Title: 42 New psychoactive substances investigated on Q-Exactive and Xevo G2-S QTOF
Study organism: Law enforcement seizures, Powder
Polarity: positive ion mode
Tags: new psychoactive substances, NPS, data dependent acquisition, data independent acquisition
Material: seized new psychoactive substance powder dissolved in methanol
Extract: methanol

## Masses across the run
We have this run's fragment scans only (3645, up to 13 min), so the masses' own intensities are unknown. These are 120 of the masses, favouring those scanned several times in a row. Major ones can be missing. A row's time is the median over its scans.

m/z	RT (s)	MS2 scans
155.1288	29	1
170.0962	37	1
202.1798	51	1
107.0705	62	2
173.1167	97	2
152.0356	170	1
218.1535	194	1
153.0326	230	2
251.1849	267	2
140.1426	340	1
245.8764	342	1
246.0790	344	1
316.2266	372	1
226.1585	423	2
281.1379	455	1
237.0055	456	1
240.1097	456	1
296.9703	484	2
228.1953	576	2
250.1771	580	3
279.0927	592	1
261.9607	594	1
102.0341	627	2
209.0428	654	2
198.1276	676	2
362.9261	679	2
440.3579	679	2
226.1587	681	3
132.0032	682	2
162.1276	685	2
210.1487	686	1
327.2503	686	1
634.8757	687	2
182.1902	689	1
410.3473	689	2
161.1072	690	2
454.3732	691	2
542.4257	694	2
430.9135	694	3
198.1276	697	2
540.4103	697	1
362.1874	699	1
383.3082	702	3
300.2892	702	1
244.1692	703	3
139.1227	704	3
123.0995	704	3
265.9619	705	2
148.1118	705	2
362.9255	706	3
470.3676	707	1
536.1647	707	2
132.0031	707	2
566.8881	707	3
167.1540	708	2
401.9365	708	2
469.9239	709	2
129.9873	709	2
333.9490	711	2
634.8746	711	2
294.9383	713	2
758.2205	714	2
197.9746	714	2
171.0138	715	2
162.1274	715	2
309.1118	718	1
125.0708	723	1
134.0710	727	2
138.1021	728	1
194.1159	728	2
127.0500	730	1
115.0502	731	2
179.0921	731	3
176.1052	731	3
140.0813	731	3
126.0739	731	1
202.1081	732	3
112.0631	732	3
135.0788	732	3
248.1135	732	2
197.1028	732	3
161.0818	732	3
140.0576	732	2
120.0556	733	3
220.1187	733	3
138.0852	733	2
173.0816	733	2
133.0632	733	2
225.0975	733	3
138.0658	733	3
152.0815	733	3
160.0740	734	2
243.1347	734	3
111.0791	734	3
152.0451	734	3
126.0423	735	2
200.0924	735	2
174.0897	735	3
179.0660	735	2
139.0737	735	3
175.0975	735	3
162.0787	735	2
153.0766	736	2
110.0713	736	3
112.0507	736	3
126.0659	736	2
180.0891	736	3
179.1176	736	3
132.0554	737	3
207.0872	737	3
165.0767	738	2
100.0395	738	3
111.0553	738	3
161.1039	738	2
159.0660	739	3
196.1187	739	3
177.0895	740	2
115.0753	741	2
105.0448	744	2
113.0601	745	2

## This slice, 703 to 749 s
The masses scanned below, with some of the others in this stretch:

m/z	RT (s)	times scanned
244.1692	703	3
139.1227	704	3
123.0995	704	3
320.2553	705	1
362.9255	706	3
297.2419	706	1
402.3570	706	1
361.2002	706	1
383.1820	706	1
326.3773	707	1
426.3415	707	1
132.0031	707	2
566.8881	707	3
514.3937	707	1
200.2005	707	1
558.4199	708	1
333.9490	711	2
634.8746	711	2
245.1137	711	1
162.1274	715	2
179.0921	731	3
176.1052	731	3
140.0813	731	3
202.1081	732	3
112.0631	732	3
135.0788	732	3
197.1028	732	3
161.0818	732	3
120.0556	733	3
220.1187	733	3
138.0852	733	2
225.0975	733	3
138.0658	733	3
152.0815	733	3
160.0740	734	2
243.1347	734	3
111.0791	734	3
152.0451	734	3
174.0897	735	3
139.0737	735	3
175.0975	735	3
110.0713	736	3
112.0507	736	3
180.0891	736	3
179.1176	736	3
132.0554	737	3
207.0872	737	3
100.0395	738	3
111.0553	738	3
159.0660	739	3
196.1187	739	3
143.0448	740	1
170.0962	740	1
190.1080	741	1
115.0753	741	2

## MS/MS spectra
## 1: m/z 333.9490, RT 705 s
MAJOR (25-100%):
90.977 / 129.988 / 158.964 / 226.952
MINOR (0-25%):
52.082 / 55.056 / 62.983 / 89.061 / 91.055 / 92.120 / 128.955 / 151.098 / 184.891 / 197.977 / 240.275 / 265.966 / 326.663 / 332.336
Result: Reads as inorganic or metal-containing ion.

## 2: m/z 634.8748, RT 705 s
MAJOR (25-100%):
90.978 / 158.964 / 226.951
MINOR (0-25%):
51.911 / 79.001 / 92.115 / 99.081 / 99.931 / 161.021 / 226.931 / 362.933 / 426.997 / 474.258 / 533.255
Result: Reads as salt cluster ion.

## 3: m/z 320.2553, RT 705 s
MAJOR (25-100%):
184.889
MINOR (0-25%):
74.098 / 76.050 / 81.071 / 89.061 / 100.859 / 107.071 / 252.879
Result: Low-mass fragments fit 89.061 C4H9O2+, 81.071 C6H9+, 74.098 C4H12N+.

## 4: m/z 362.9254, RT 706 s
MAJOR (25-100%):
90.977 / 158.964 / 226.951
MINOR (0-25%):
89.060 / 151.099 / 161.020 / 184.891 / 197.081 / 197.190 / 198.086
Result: Reads as salt cluster ion.

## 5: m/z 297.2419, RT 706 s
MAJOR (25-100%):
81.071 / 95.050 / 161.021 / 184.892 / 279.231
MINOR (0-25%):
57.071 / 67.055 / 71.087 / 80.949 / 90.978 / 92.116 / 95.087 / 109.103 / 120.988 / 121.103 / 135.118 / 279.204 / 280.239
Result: Neutral losses: H2O to 279.231. C18H33O3+; most likely C18H32O3 as [M+H]+. No structure assigned.

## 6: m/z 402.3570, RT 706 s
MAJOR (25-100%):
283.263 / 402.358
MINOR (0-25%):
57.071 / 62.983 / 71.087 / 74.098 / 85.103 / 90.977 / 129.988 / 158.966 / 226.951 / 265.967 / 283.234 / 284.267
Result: Ion formula probably C23H48NO4+.
Chance of each structure:
2-hexadecanoyloxyethyl-bis(2-hydroxyethyl)-methylazanium, CCCCCCCCCCCCCCCC(=O)OCC[N+](C)(CCO)CCO as [M]+, p=0.37
2-(2-prop-2-enoxyethoxy)ethyl hexadecanoate, C=CCOCCOCCOC(=O)CCCCCCCCCCCCCCC as [M+NH4]+, p=0.04
not listed, p=0.59

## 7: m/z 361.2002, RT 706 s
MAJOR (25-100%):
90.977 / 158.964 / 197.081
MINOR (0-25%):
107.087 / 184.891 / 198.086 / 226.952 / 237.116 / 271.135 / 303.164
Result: Ion formula probably C21H29O5+. The call may need more than this one scan. Much of the strong signal is not assigned to this ion.

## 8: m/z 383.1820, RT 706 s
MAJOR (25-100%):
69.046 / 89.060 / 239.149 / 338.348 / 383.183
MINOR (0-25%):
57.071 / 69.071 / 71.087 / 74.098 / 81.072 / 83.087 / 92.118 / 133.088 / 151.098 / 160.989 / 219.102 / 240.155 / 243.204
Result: Low-mass fragments fit 89.060 C4H9O2+, 83.087 C6H11+, 74.098 C4H12N+, 71.087 C5H11+, 69.046 C3H5N2+. Tentative formulas, best first: C18H27N2O7+, score 0.16.

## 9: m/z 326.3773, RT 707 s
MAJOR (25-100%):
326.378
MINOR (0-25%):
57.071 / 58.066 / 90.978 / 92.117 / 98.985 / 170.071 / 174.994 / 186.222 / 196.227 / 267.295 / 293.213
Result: Fragments: 186.222 C12H28N+, 58.066 C3H8N+, 57.071 C4H9+. Likely Didecyl-dimethylammonium, CCCCCCCCCC[N+](C)(C)CCCCCCCCCC or a close isomer (C22H48N, [M]+).

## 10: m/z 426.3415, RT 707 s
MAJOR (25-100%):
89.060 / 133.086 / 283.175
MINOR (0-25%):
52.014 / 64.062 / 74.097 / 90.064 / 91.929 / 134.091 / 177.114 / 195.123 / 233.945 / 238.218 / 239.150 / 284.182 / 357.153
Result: C21H48NO7+; most likely C21H44O7 as [M+NH4]+. No structure assigned.
Chance of each structure for C21H44O7 [M+NH4]+:
CCCCCCC(CC)OCCOCCOCCOCCOCCOCCO, p=0.07
CCCCCCCC(C)OCCOCCOCCOCCOCCOCCO (in silico), p=0.06
CCCCCCCCCOCCOCCOCCOCCOCCOCCO, p=0.05
CCCCC(CCCC)OCCOCCOCCOCCOCCOCCO (in silico), p=0.04
CCCCCC(CCC)OCCOCCOCCOCCOCCOCCO, p=0.03
not listed, p=0.75

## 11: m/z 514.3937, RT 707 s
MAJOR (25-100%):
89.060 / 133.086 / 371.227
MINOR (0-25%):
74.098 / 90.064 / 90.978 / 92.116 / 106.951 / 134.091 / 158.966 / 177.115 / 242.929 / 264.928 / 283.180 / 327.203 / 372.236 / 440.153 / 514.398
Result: [M+NH4]+ of C25H52O9; best candidate, uncertain: CCCCCCCCCOCCOCCOCCOCCOCCOCCOCCOCCO. Class: Organooxygen compounds. A better scan would help confirm this.
Chance of each structure for C25H52O9 [M+NH4]+:
CCCCCCCCCOCCOCCOCCOCCOCCOCCOCCOCCO, p=0.58
not listed, p=0.42

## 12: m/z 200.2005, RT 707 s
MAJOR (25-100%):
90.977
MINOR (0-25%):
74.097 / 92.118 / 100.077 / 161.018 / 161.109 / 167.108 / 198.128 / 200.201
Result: The ion is C12H26NO+. This ion alone may not settle the call. Much of the strong signal is not assigned to this ion.

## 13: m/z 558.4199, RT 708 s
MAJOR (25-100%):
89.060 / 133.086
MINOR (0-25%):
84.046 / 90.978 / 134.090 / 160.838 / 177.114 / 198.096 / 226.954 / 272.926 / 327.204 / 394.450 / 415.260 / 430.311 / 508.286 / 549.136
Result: Ion formula probably C27H60NO10+. This ion alone may not settle the call.

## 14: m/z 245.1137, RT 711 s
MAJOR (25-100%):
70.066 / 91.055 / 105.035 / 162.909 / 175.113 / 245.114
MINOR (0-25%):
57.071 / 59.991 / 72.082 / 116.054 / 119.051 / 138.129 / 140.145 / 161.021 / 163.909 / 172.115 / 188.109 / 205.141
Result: Low-mass fragments fit 91.055 C7H7+, 72.082 C4H10N+, 70.066 C4H8N+, 57.071 C4H9+.

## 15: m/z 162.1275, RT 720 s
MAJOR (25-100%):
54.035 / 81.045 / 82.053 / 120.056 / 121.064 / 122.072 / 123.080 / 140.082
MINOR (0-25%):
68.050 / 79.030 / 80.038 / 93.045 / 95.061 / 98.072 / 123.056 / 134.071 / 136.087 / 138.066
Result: Low-mass fragments fit 54.035 C3H4N+.

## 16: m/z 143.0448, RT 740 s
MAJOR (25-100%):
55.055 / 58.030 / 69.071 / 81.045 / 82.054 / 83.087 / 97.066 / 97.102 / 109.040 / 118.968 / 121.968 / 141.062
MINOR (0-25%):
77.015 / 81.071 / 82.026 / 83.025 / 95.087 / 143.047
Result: Neutral losses: C2H4O2 to 83.025. C5H7N2O3+; most likely C5H6N2O3 as [M+H]+. No structure assigned.

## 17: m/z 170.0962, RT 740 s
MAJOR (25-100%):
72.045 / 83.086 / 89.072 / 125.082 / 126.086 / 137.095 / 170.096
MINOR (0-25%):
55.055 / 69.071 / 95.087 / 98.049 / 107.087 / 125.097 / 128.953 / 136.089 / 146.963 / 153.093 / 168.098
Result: Ion formula probably C12H12N+. The call may need more than this one scan. Much of the strong signal is not assigned to this ion.

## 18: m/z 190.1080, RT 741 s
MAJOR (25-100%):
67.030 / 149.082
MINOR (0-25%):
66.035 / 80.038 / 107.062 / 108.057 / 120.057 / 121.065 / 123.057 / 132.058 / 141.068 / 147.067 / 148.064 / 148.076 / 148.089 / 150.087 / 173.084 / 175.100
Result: Ion formula probably C9H12N5+.

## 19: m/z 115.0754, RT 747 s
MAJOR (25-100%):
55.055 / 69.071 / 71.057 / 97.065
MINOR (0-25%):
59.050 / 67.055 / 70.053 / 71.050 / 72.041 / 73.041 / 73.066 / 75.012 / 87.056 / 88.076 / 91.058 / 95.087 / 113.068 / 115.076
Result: C6H11O2+; most likely C6H10O2 as [M+H]+. No structure assigned.

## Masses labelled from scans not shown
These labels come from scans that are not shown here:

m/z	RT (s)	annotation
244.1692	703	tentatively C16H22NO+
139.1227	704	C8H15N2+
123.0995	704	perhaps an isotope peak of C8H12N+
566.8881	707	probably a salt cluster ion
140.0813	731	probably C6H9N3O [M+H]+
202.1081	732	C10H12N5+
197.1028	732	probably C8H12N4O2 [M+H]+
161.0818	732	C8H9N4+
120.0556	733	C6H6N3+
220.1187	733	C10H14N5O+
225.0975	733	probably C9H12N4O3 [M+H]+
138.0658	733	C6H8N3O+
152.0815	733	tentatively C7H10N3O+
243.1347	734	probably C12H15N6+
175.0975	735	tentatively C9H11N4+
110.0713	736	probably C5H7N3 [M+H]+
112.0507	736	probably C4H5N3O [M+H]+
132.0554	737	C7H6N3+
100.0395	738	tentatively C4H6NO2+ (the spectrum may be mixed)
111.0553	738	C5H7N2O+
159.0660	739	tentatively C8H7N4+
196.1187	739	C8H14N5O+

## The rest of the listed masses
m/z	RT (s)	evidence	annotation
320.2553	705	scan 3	unknown
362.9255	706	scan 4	probably a salt cluster ion
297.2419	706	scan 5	probably C18H32O3 [M+H]+
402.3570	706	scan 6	tentatively C23H48NO4+
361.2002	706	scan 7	tentatively C21H29O5+ (the spectrum may be mixed)
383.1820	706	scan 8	unknown
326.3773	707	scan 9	likely Didecyl-dimethylammonium or an isomer, C22H48N [M]+, usually a lab contaminant
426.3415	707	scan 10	probably C21H44O7 [M+NH4]+
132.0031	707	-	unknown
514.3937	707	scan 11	tentatively CCCCCCCCCOCCOCCOCCOCCOCCOCCOCCOCCO, C25H52O9 [M+NH4]+, usually a lab contaminant
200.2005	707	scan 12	probably C12H26NO+ (the spectrum may be mixed)
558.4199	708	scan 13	tentatively C27H60NO10+
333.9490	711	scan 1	probably an inorganic or metal-containing ion
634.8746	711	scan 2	probably a salt cluster ion
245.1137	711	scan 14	unknown
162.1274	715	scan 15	unknown
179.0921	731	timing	probably [M+H-H2O]+ of the molecule that gives 197.1028 (C8H12N4O2)
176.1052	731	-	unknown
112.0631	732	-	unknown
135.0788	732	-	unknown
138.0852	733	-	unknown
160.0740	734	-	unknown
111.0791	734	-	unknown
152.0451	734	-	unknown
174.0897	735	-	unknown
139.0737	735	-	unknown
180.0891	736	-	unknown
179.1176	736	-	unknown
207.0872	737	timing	probably [M+H-H2O]+ of the molecule that gives 225.0975 (C9H12N4O3)
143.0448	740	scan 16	probably C5H6N2O3 [M+H]+
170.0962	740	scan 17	tentatively C12H12N+ (the spectrum may be mixed)
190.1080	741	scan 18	tentatively C9H12N5+
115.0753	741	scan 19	probably C6H10O2 [M+H]+

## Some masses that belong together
- At 732 s, 2 masses probably come from one molecule, C8H12N4O2: 197.1028 [M+H]+ and 179.0921 [M+H-H2O]+.
- At 733 s, 2 masses probably come from one molecule, C9H12N4O3: 225.0975 [M+H]+ and 207.0872 [M+H-H2O]+.